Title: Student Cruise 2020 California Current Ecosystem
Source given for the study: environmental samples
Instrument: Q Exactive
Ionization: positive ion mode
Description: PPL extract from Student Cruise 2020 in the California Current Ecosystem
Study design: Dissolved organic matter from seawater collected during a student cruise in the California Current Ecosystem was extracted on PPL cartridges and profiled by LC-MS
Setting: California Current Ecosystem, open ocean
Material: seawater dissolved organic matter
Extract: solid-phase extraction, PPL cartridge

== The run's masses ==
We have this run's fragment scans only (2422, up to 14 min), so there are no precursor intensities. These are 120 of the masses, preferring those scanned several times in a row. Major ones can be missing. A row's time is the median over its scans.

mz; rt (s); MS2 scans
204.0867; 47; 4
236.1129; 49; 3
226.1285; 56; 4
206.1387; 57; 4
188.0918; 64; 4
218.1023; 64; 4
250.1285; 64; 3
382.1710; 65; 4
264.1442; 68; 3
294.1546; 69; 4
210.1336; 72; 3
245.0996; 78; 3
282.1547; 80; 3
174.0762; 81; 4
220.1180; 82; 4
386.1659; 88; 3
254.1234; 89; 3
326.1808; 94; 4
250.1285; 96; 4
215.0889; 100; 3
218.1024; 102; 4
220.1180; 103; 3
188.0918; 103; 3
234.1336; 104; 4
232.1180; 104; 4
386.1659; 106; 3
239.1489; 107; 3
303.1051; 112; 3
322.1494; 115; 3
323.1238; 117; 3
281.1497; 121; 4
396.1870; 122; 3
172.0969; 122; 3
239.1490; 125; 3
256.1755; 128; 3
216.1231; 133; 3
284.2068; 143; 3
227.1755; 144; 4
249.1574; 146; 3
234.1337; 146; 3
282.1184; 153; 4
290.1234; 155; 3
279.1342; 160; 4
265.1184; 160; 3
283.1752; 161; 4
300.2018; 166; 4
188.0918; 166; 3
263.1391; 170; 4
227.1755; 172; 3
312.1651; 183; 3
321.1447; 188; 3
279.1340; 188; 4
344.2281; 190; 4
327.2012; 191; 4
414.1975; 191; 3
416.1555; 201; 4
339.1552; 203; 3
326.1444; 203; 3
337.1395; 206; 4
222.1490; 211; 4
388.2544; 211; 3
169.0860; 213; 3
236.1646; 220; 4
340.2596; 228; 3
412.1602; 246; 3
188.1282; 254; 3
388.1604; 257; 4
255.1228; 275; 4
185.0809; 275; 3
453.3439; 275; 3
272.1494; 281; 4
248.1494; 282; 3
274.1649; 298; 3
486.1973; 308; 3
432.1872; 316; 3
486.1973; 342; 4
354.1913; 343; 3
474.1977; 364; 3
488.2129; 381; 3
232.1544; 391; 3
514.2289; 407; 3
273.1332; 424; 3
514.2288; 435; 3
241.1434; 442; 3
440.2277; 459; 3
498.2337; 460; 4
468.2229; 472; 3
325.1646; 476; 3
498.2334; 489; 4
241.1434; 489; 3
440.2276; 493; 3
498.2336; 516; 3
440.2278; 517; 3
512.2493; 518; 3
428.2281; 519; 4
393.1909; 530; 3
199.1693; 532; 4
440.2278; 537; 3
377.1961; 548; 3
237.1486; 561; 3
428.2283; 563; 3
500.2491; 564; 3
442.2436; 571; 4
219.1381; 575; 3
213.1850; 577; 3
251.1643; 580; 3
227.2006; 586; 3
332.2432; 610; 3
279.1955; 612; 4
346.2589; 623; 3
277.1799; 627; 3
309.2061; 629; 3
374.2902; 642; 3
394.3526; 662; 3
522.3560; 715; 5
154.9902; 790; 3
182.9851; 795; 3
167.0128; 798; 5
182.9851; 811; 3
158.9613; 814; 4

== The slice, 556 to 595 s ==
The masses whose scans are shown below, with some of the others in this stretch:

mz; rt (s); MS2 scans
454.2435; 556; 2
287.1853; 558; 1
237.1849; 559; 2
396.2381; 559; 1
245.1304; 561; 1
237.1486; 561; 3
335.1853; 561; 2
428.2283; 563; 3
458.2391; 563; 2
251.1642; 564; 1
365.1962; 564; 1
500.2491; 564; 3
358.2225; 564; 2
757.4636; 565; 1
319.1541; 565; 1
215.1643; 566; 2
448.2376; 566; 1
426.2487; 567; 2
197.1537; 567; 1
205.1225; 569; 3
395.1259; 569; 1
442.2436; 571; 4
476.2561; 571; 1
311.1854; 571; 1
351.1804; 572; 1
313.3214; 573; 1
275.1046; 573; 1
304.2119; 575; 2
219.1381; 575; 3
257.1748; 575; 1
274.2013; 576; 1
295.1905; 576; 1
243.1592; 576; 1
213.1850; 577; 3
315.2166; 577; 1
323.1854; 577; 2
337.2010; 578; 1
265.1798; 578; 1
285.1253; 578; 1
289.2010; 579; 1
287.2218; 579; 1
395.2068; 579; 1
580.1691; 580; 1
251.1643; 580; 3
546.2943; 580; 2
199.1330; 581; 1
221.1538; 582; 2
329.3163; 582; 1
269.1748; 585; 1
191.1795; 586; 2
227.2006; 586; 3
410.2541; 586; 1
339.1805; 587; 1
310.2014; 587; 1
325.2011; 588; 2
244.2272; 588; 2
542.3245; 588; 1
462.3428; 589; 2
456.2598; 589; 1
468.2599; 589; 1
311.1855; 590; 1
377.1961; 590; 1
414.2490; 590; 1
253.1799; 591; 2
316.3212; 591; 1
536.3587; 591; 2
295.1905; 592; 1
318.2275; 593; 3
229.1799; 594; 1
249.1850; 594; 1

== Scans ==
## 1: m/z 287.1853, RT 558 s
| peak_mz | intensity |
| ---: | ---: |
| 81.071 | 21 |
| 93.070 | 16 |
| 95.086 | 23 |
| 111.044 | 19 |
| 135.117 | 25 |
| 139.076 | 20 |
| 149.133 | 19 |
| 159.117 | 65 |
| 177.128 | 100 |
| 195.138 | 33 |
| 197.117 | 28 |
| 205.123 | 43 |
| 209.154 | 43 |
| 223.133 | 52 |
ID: Likely formula C15H26O5 ([M+H]+, ion C15H27O5+).
Assigned peaks: 81.071 = C6H9+; 93.070 = C7H9+; 95.086 = C7H11+; 111.044 = C6H7O2+; 135.117 = C10H15+; 139.076 = C8H11O2+; 149.133 = C11H17+; 159.117 = C12H15+; 177.128 = C12H17O+; 195.138 = C12H19O2+ (C3H8O3 lost); 197.117 = C11H17O3+ (C4H10O2 lost); 205.123 = C13H17O2+; 209.154 = C13H21O2+ (C2H6O3 lost); 223.133 = C13H19O3+

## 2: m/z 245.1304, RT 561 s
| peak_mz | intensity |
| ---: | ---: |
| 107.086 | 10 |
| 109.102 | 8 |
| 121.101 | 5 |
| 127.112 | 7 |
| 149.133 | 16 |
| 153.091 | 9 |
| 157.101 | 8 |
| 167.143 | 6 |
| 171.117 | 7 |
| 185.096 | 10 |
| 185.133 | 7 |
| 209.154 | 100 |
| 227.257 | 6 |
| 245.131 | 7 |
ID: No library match. No confident formula. Precursor loses HCl to 209.154. Small ions: 171.117 C13H15+, 167.143 C11H19O+, 157.101 C12H13+, 149.133 C11H17+, 127.112 C8H15O+, 121.101 C9H13+, 109.102 C8H13+, 107.086 C8H11+.

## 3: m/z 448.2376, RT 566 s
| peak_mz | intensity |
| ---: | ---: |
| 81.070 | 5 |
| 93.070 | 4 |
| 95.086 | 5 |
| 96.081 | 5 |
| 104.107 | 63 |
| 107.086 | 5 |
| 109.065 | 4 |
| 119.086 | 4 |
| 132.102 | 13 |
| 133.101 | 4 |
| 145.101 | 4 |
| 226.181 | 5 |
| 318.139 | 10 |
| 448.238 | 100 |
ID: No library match. Ranked ion formulas (unconfirmed): C21H40NO5P2+ 0.38; C17H38NO12+ 0.31. Small ions: 145.101 C11H13+, 133.101 C10H13+, 132.102 C6H14NO2+, 119.086 C9H11+, 109.065 C7H9O+, 107.086 C8H11+, 104.107 C5H14NO+, 96.081 C6H10N+, 95.086 C7H11+, 93.070 C7H9+, 81.070 C6H9+. Possible markers: 104.107 (choline).

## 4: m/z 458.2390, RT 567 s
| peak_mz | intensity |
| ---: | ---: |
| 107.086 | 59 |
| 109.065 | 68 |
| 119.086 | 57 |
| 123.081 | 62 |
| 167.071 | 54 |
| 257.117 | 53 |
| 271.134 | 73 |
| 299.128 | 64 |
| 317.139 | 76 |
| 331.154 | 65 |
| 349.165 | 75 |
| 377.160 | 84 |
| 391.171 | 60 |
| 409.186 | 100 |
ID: Likely formula C22H32O9 ([M+NH4]+, ion C22H36NO9+).
Assigned peaks: 107.086 = C8H11+; 109.065 = C7H9O+; 119.086 = C9H11+; 123.081 = C8H11O+; 167.071 = C9H11O3+; 349.165 = C19H25O6+; 377.160 = C20H25O7+; 409.186 = C21H29O8+

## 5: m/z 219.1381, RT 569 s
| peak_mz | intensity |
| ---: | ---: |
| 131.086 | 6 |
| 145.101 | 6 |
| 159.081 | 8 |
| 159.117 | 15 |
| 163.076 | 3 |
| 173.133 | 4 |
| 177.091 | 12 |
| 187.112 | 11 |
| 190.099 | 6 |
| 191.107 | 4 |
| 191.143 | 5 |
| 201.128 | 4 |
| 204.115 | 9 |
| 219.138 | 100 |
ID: Ion formula C14H19O2+; adduct and structure open.
Assigned peaks: 131.086 = C10H11+ (C4H8O2 lost); 145.101 = C11H13+ (C3H6O2 lost); 159.081 = C11H11O+ (C3H8O lost); 159.117 = C12H15+ (C2H4O2 lost); 163.076 = C10H11O2+ (C4H8 lost); 173.133 = C13H17+ (CH2O2 lost); 177.091 = C11H13O2+ (C3H6 lost); 187.112 = C13H15O+ (CH4O lost); 190.099 = C12H14O2+•; 191.107 = C12H15O2+ (C2H4 lost); 191.143 = C13H19O+ (CO lost); 201.128 = C14H17O+ (H2O lost); 204.115 = C13H16O2+•; 219.138 = precursor

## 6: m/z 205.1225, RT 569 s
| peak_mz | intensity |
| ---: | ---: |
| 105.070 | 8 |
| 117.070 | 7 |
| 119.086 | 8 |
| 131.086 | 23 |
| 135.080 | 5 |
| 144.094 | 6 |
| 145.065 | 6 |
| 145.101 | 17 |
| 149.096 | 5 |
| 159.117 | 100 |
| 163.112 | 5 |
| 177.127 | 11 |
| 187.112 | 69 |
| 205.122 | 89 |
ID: Ion formula C13H17O2+; adduct and structure open.
Assigned peaks: 105.070 = C8H9+; 117.070 = C9H9+ (C4H8O2 lost); 119.086 = C9H11+ (C4H6O2 lost); 131.086 = C10H11+ (C3H6O2 lost); 135.080 = C9H11O+ (C4H6O lost); 145.065 = C10H9O+ (C3H8O lost); 145.101 = C11H13+ (C2H4O2 lost); 149.096 = C10H13O+ (C3H4O lost); 159.117 = C12H15+ (CH2O2 lost); 163.112 = C11H15O+ (C2H2O lost); 177.127 = C12H17O+ (CO lost); 187.112 = C13H15O+ (H2O lost); 205.122 = precursor

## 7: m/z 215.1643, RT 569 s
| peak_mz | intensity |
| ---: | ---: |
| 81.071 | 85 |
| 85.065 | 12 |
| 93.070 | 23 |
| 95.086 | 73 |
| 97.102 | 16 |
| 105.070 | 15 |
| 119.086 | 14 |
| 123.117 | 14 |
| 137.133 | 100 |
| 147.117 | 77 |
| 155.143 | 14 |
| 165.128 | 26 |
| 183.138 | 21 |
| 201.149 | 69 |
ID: Likely formula C12H22O3 ([M+H]+, ion C12H23O3+).
Assigned peaks: 81.071 = C6H9+; 85.065 = C5H9O+; 93.070 = C7H9+; 95.086 = C7H11+; 97.102 = C7H13+; 105.070 = C8H9+; 119.086 = C9H11+; 123.117 = C9H15+ (C3H8O3 lost); 137.133 = C10H17+ (C2H6O3 lost); 147.117 = C11H15+; 155.143 = C10H19O+ (C2H4O2 lost); 165.128 = C11H17O+; 183.138 = C11H19O2+ (CH4O lost); 201.149 = C11H21O3+ (CH2 lost)

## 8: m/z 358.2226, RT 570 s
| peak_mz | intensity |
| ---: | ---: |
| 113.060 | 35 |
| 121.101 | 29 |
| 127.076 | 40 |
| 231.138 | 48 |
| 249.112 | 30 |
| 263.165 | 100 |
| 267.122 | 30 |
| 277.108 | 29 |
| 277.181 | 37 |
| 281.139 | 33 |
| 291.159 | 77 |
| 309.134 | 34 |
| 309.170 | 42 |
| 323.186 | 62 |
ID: Likely formula C18H28O6 ([M+NH4]+, ion C18H32NO6+).
Assigned peaks: 113.060 = C6H9O2+; 121.101 = C9H13+; 127.076 = C7H11O2+; 231.138 = C15H19O2+; 263.165 = C16H23O3+; 277.181 = C17H25O3+; 281.139 = C15H21O5+; 291.159 = C17H23O4+; 309.170 = C17H25O5+; 323.186 = C18H27O5+ (H2O + NH3 lost)

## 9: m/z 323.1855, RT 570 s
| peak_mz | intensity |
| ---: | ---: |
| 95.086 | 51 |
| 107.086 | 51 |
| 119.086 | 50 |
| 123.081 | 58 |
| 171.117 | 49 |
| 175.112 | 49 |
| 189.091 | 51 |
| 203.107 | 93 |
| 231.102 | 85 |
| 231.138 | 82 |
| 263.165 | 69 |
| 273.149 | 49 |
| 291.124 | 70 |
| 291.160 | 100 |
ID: Ion formula C18H27O5+; adduct and structure open.
Assigned peaks: 95.086 = C7H11+; 107.086 = C8H11+; 119.086 = C9H11+; 123.081 = C8H11O+; 171.117 = C13H15+; 175.112 = C12H15O+; 189.091 = C12H13O2+; 203.107 = C13H15O2+; 231.138 = C15H19O2+ (C3H8O3 lost); 263.165 = C16H23O3+ (C2H4O2 lost); 273.149 = C17H21O3+; 291.160 = C17H23O4+ (CH4O lost)

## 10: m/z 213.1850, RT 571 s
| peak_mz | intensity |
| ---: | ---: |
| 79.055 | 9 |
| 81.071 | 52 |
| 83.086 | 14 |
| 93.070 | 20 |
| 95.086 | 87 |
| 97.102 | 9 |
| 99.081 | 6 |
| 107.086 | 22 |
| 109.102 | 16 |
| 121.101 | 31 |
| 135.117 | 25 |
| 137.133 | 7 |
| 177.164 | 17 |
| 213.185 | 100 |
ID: Likely formula C13H24O2 ([M+H]+, ion C13H25O2+).
Assigned peaks: 79.055 = C6H7+; 81.071 = C6H9+; 83.086 = C6H11+; 93.070 = C7H9+; 95.086 = C7H11+; 97.102 = C7H13+; 99.081 = C6H11O+; 107.086 = C8H11+; 109.102 = C8H13+; 135.117 = C10H15+; 137.133 = C10H17+ (C3H8O2 lost); 177.164 = C13H21+ (2 H2O lost); 213.185 = precursor

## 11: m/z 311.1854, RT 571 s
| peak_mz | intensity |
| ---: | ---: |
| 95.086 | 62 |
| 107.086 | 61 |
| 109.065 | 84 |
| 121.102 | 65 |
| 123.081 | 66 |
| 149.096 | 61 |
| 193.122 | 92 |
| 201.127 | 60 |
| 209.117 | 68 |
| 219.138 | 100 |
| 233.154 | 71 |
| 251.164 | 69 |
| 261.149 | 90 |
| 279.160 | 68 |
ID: Likely formula C17H26O5 ([M+H]+, ion C17H27O5+).
Assigned peaks: 95.086 = C7H11+; 107.086 = C8H11+; 109.065 = C7H9O+; 121.102 = C9H13+; 123.081 = C8H11O+; 149.096 = C10H13O+; 193.122 = C12H17O2+; 201.127 = C14H17O+; 219.138 = C14H19O2+ (C3H8O3 lost); 233.154 = C15H21O2+ (C2H6O3 lost); 261.149 = C16H21O3+; 279.160 = C16H23O4+ (CH4O lost)

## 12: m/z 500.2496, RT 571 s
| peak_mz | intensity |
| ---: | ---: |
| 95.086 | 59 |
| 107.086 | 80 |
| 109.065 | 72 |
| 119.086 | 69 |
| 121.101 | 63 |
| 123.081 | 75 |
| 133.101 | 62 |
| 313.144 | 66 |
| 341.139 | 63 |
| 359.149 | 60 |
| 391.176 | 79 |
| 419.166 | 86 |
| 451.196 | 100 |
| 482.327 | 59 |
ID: Likely formula C24H34O10 ([M+NH4]+, ion C24H38NO10+).
Assigned peaks: 95.086 = C7H11+; 107.086 = C8H11+; 109.065 = C7H9O+; 119.086 = C9H11+; 121.101 = C9H13+; 123.081 = C8H11O+; 133.101 = C10H13+; 391.176 = C21H27O7+; 451.196 = C23H31O9+

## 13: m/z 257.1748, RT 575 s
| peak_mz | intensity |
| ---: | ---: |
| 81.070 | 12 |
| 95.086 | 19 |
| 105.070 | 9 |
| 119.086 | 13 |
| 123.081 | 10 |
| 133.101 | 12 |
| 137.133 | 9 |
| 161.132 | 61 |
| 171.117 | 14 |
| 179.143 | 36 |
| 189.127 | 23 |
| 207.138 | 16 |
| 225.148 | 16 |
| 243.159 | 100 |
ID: Ion formula C14H25O4+; adduct and structure open.
Assigned peaks: 81.070 = C6H9+; 95.086 = C7H11+; 105.070 = C8H9+; 119.086 = C9H11+; 123.081 = C8H11O+; 133.101 = C10H13+; 137.133 = C10H17+; 161.132 = C12H17+; 171.117 = C13H15+; 179.143 = C12H19O+ (C2H6O3 lost); 189.127 = C13H17O+; 207.138 = C13H19O2+; 225.148 = C13H21O3+ (CH4O lost); 243.159 = C13H23O4+ (CH2 lost)

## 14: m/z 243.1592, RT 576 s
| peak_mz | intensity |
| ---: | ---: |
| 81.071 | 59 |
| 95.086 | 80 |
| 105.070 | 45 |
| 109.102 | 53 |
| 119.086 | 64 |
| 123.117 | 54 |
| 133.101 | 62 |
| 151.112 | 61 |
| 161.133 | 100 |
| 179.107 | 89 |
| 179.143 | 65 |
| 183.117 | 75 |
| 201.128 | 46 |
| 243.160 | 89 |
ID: Ion formula C13H23O4+; adduct and structure open.
Assigned peaks: 81.071 = C6H9+; 95.086 = C7H11+; 105.070 = C8H9+; 109.102 = C8H13+; 119.086 = C9H11+; 123.117 = C9H15+; 133.101 = C10H13+; 151.112 = C10H15O+ (C3H8O3 lost); 161.133 = C12H17+; 179.107 = C11H15O2+; 179.143 = C12H19O+ (CH2O2 + H2O lost); 243.160 = precursor

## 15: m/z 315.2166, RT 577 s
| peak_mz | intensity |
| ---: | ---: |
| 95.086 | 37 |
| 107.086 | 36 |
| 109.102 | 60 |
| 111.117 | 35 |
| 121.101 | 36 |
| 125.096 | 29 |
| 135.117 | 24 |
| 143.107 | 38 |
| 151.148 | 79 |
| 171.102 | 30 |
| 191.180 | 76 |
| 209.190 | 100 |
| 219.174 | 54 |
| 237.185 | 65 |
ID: Likely formula C17H30O5 ([M+H]+, ion C17H31O5+).
Assigned peaks: 95.086 = C7H11+; 107.086 = C8H11+; 109.102 = C8H13+; 111.117 = C8H15+; 121.101 = C9H13+; 125.096 = C8H13O+; 135.117 = C10H15+; 143.107 = C8H15O2+; 151.148 = C11H19+; 171.102 = C9H15O3+; 191.180 = C14H23+; 209.190 = C14H25O+; 219.174 = C15H23O+; 237.185 = C15H25O2+ (C2H6O3 lost)

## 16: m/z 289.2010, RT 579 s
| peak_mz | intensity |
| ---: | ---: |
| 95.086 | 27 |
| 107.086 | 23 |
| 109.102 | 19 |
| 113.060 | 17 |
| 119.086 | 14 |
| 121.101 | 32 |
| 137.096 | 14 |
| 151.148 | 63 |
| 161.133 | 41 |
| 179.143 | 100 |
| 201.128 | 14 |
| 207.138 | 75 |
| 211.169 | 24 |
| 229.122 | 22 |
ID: Best ion formula, uncertain: C15H29O5+.
Assigned peaks: 95.086 = C7H11+; 107.086 = C8H11+; 109.102 = C8H13+; 113.060 = C6H9O2+; 119.086 = C9H11+; 121.101 = C9H13+; 137.096 = C9H13O+; 151.148 = C11H19+; 161.133 = C12H17+; 179.143 = C12H19O+; 201.128 = C14H17O+; 207.138 = C13H19O2+; 211.169 = C13H23O2+ (C2H6O3 lost)
Structure candidates for C15H28O5 [M+H]+, most likely first: methyl (3R,11R)-3-acetyloxy-11-hydroxydodecanoate, COC(=O)CC(CCCCCCCC(C)O)OC(C)=O (13%); dimethyl 2-(10-hydroxydecyl)propanedioate, COC(=O)C(CCCCCCCCCCO)C(=O)OC (3%); something else (84%)

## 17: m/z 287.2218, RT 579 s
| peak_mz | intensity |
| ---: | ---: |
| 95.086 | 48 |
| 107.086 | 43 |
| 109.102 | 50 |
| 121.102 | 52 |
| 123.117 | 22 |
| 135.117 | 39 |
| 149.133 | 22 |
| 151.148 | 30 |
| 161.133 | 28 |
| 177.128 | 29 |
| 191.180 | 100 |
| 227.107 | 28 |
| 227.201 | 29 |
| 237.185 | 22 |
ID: Likely formula C16H30O4 ([M+H]+, ion C16H31O4+).
Assigned peaks: 95.086 = C7H11+; 107.086 = C8H11+; 109.102 = C8H13+; 121.102 = C9H13+; 123.117 = C9H15+; 135.117 = C10H15+; 149.133 = C11H17+; 151.148 = C11H19+; 191.180 = C14H23+; 227.201 = C14H27O2+ (C2H4O2 lost); 237.185 = C15H25O2+

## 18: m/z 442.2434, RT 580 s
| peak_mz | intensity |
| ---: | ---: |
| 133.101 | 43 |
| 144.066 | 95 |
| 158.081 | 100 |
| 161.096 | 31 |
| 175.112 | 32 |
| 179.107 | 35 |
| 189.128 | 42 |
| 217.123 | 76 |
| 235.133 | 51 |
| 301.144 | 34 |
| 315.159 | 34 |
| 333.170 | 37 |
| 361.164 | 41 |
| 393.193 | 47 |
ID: Best ion formula, uncertain: C22H36NO8+.
Assigned peaks: 133.101 = C10H13+; 158.081 = C7H12NO3+; 161.096 = C11H13O+; 175.112 = C12H15O+; 179.107 = C11H15O2+; 189.128 = C13H17O+; 217.123 = C14H17O2+; 235.133 = C14H19O3+; 315.159 = C19H23O4+; 333.170 = C19H25O5+; 361.164 = C20H25O6+; 393.193 = C21H29O7+

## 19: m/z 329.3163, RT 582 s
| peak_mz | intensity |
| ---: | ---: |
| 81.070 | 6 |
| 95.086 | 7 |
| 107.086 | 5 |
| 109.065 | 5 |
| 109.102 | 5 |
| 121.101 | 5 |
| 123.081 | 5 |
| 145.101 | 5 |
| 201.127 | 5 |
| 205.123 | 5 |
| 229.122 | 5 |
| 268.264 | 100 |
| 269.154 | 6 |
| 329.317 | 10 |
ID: [M+H]+ of C19H40N2O2; a weak lead is N,N-dimethyl-3-(tetradecanoylamino)propan-1-amine oxide, CCCCCCCCCCCCCC(=O)NCCC[N+](C)(C)[O-] or something close to it.
Assigned peaks: 81.070 = C6H9+; 95.086 = C7H11+; 107.086 = C8H11+; 109.065 = C7H9O+; 109.102 = C8H13+; 121.101 = C9H13+; 123.081 = C8H11O+; 145.101 = C11H13+; 268.264 = C17H34NO+ (C2H7NO lost); 329.317 = precursor
Structure candidates for C19H40N2O2 [M+H]+, most likely first: N,N-dimethyl-3-(tetradecanoylamino)propan-1-amine oxide, CCCCCCCCCCCCCC(=O)NCCC[N+](C)(C)[O-] (42%); something else (58%)

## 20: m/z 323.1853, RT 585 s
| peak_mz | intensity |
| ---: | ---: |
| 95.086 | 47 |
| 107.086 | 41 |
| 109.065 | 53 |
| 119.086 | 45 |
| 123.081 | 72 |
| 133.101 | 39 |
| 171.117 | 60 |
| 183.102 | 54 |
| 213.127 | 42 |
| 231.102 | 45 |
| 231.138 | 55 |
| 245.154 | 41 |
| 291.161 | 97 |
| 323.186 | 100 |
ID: Ion formula C18H27O5+; adduct and structure open.
Assigned peaks: 95.086 = C7H11+; 107.086 = C8H11+; 109.065 = C7H9O+; 119.086 = C9H11+; 123.081 = C8H11O+; 133.101 = C10H13+; 171.117 = C13H15+; 183.102 = C10H15O3+; 213.127 = C15H17O+; 231.138 = C15H19O2+ (C3H8O3 lost); 245.154 = C16H21O2+ (C2H6O3 lost); 323.186 = precursor

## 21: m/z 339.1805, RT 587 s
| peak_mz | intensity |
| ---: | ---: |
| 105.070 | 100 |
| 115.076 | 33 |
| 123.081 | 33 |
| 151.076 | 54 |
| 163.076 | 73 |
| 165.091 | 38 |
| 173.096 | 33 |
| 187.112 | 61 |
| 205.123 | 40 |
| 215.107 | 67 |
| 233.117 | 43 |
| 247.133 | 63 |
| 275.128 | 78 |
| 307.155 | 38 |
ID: Likely formula C18H26O6 ([M+H]+, ion C18H27O6+).
Assigned peaks: 105.070 = C8H9+; 115.076 = C6H11O2+; 123.081 = C8H11O+; 151.076 = C9H11O2+; 163.076 = C10H11O2+; 165.091 = C10H13O2+; 173.096 = C12H13O+; 187.112 = C13H15O+; 205.123 = C13H17O2+; 233.117 = C14H17O3+; 247.133 = C15H19O3+ (C3H8O3 lost); 275.128 = C16H19O4+; 307.155 = C17H23O5+ (CH4O lost)

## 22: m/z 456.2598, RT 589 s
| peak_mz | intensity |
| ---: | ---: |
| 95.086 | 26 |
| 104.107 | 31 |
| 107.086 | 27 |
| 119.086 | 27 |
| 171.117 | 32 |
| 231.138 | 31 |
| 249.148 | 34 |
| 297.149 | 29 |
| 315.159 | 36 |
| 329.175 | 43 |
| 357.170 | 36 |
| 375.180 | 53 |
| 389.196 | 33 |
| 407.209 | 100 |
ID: Ion formula C23H38NO8+; adduct and structure open.
Assigned peaks: 95.086 = C7H11+; 107.086 = C8H11+; 119.086 = C9H11+; 171.117 = C13H15+; 231.138 = C15H19O2+; 329.175 = C20H25O4+; 357.170 = C21H25O5+; 375.180 = C21H27O6+; 389.196 = C22H29O6+

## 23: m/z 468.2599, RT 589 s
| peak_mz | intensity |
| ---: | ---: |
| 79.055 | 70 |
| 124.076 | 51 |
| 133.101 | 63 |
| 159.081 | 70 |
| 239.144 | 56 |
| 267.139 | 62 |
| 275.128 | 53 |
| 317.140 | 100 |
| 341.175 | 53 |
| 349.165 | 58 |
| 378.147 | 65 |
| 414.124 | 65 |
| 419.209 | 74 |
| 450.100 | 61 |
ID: Ion formula C24H38NO8+; adduct and structure open. This scan alone may not settle the call.
Assigned peaks: 79.055 = C6H7+; 133.101 = C10H13+; 159.081 = C11H11O+; 239.144 = C17H19O+; 275.128 = C16H19O4+; 341.175 = C21H25O4+; 349.165 = C19H25O6+

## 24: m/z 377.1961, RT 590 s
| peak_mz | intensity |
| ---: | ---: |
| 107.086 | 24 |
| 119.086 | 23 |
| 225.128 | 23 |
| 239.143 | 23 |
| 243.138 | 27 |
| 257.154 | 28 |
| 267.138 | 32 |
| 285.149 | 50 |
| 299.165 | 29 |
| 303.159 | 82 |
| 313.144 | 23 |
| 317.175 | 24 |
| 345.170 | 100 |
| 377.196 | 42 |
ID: Likely formula C21H28O6 ([M+H]+, ion C21H29O6+). Likely class: Prenol lipids.
Assigned peaks: 107.086 = C8H11+; 119.086 = C9H11+; 225.128 = C16H17O+; 239.143 = C17H19O+; 243.138 = C16H19O2+; 257.154 = C17H21O2+; 267.138 = C18H19O2+; 285.149 = C18H21O3+ (C3H8O3 lost); 299.165 = C19H23O3+ (C2H6O3 lost); 303.159 = C18H23O4+ (C3H6O2 lost); 313.144 = C19H21O4+; 317.175 = C19H25O4+ (C2H4O2 lost); 345.170 = C20H25O5+ (CH4O lost); 377.196 = precursor

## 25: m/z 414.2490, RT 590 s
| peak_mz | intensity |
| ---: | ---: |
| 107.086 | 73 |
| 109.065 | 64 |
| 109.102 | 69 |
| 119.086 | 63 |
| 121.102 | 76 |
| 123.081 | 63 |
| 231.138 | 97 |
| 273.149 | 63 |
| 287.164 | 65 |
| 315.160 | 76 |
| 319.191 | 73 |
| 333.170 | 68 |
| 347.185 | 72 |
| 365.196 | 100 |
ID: Best ion formula, uncertain: C21H36NO7+.
Assigned peaks: 107.086 = C8H11+; 109.065 = C7H9O+; 109.102 = C8H13+; 119.086 = C9H11+; 121.102 = C9H13+; 123.081 = C8H11O+; 287.164 = C18H23O3+; 315.160 = C19H23O4+; 319.191 = C19H27O4+; 333.170 = C19H25O5+; 347.185 = C20H27O5+; 365.196 = C20H29O6+

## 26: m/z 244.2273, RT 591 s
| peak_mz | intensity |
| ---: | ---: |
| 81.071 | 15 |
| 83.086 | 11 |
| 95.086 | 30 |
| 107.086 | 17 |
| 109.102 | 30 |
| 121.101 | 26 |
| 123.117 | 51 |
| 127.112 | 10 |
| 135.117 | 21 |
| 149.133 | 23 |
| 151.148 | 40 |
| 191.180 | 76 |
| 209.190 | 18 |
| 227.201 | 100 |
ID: Ion formula C14H30NO2+; adduct and structure open.
Assigned peaks: 81.071 = C6H9+; 83.086 = C6H11+; 95.086 = C7H11+; 107.086 = C8H11+; 109.102 = C8H13+; 121.101 = C9H13+; 123.117 = C9H15+; 127.112 = C8H15O+; 149.133 = C11H17+; 151.148 = C11H19+; 191.180 = C14H23+ (2 H2O + NH3 lost); 209.190 = C14H25O+ (H2O + NH3 lost); 227.201 = C14H27O2+ (NH3 lost)

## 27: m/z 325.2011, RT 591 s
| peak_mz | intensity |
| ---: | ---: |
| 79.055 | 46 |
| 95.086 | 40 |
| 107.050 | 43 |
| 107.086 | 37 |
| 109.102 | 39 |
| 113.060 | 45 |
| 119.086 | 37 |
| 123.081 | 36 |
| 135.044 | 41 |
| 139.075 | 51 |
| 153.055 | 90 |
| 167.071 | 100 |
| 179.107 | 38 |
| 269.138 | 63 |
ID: Ion formula C18H29O5+; adduct and structure open.
Assigned peaks: 79.055 = C6H7+; 95.086 = C7H11+; 107.050 = C7H7O+; 107.086 = C8H11+; 109.102 = C8H13+; 113.060 = C6H9O2+; 119.086 = C9H11+; 123.081 = C8H11O+; 135.044 = C8H7O2+; 139.075 = C8H11O2+; 153.055 = C8H9O3+; 167.071 = C9H11O3+; 179.107 = C11H15O2+; 269.138 = C14H21O5+ (C4H8 lost)

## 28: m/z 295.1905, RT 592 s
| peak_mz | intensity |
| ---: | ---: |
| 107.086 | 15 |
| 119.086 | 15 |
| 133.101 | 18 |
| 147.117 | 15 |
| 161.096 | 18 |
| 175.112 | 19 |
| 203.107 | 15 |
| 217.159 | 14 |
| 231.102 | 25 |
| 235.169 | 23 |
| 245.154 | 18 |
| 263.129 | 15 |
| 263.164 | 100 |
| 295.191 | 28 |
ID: Ion formula C17H27O4+; adduct and structure open.
Assigned peaks: 107.086 = C8H11+; 119.086 = C9H11+; 133.101 = C10H13+; 147.117 = C11H15+; 161.096 = C11H13O+; 175.112 = C12H15O+; 217.159 = C15H21O+ (C2H6O3 lost); 235.169 = C15H23O2+ (C2H4O2 lost); 245.154 = C16H21O2+; 263.164 = C16H23O3+ (CH4O lost); 295.191 = precursor

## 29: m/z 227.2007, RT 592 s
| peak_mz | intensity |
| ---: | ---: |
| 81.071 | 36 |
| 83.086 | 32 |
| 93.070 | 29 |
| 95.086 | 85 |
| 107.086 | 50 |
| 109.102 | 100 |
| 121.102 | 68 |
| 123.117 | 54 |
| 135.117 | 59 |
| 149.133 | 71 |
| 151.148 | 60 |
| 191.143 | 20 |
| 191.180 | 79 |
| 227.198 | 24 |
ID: Ion formula C14H27O2+; adduct and structure open.
Assigned peaks: 81.071 = C6H9+; 83.086 = C6H11+; 93.070 = C7H9+; 95.086 = C7H11+; 107.086 = C8H11+; 109.102 = C8H13+; 121.102 = C9H13+; 123.117 = C9H15+; 149.133 = C11H17+; 151.148 = C11H19+ (C3H8O2 lost); 191.180 = C14H23+ (2 H2O lost)

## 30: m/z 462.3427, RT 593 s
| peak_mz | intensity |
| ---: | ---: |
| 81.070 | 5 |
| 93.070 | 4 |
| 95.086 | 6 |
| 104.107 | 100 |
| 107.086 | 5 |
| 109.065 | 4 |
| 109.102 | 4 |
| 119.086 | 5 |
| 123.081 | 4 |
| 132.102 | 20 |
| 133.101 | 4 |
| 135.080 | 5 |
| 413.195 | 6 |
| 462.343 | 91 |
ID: [M+H]+ of C24H47NO7; a weak lead is LDGCC 14:0, CCCCCCCCCCCCCC(=O)OCC(O)COC(OCC[N+](C)(C)C)C(=O)[O-] or something close to it.
Assigned peaks: 81.070 = C6H9+; 93.070 = C7H9+; 95.086 = C7H11+; 104.107 = C5H14NO+; 107.086 = C8H11+; 109.065 = C7H9O+; 109.102 = C8H13+; 119.086 = C9H11+; 123.081 = C8H11O+; 132.102 = C6H14NO2+; 133.101 = C10H13+; 135.080 = C9H11O+; 462.343 = precursor
Structure candidates for C24H47NO7 [M+H]+, most likely first: LDGCC 14:0, CCCCCCCCCCCCCC(=O)OCC(O)COC(OCC[N+](C)(C)C)C(=O)[O-] (43%); something else (57%)

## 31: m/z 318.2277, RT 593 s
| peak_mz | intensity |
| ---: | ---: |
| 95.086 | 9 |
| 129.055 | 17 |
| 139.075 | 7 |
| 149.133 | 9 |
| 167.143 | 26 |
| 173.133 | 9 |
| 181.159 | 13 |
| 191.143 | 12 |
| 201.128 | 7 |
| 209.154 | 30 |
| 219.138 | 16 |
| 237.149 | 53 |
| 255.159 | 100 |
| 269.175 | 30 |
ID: Ion formula C16H32NO5+; adduct and structure open.
Assigned peaks: 95.086 = C7H11+; 129.055 = C6H9O3+; 139.075 = C8H11O2+; 149.133 = C11H17+; 167.143 = C11H19O+; 173.133 = C13H17+; 181.159 = C12H21O+; 191.143 = C13H19O+; 201.128 = C14H17O+; 209.154 = C13H21O2+; 219.138 = C14H19O2+; 237.149 = C14H21O3+; 255.159 = C14H23O4+; 269.175 = C15H25O4+

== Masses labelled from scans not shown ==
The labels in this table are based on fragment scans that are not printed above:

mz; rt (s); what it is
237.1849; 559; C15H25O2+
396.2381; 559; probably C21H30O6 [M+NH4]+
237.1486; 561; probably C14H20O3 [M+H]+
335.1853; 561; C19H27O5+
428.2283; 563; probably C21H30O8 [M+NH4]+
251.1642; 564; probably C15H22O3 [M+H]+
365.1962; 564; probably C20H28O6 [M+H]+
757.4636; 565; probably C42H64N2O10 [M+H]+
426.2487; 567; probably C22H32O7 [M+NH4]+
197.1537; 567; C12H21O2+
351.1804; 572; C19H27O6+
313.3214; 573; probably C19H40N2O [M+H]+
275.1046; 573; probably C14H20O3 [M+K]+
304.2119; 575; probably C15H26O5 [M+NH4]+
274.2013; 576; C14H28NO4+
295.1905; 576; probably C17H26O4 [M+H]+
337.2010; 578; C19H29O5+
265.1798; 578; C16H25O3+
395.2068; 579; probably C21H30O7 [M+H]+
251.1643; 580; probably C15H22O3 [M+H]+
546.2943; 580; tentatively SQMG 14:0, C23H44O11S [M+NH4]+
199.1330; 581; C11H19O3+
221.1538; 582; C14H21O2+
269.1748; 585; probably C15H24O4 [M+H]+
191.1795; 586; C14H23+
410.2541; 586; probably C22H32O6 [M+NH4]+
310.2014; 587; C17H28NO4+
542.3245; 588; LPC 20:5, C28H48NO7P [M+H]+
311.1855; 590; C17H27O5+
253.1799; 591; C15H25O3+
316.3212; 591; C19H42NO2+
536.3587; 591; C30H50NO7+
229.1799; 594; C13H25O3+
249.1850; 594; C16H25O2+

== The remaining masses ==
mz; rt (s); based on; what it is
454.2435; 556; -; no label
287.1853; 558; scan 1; probably C15H26O5 [M+H]+
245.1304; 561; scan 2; no label
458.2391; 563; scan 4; probably C22H32O9 [M+NH4]+
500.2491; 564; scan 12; probably C24H34O10 [M+NH4]+
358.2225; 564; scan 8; probably C18H28O6 [M+NH4]+
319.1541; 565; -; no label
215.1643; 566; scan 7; probably C12H22O3 [M+H]+
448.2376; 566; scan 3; no label
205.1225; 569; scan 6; C13H17O2+
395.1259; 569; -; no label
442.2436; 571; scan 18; tentatively C22H36NO8+
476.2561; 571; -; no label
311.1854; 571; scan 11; probably C17H26O5 [M+H]+
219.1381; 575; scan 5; C14H19O2+
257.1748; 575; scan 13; C14H25O4+
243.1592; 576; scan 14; C13H23O4+
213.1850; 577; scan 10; probably C13H24O2 [M+H]+
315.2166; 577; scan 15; probably C17H30O5 [M+H]+
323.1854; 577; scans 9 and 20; C18H27O5+
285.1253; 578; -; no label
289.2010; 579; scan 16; tentatively C15H29O5+
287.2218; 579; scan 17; probably C16H30O4 [M+H]+
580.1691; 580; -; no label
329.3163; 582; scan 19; tentatively N,N-dimethyl-3-(tetradecanoylamino)propan-1-amine oxide or an isomer, C19H40N2O2 [M+H]+, usually a lab contaminant
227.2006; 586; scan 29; C14H27O2+
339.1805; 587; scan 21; probably C18H26O6 [M+H]+
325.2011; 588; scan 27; C18H29O5+
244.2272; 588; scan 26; C14H30NO2+
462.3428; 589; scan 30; tentatively LDGCC 14:0 or an isomer, C24H47NO7 [M+H]+
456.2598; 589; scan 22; C23H38NO8+
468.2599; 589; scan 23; probably C24H38NO8+
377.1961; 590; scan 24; probably C21H28O6 [M+H]+
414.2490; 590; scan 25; tentatively C21H36NO7+
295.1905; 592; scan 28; C17H27O4+
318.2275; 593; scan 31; C16H32NO5+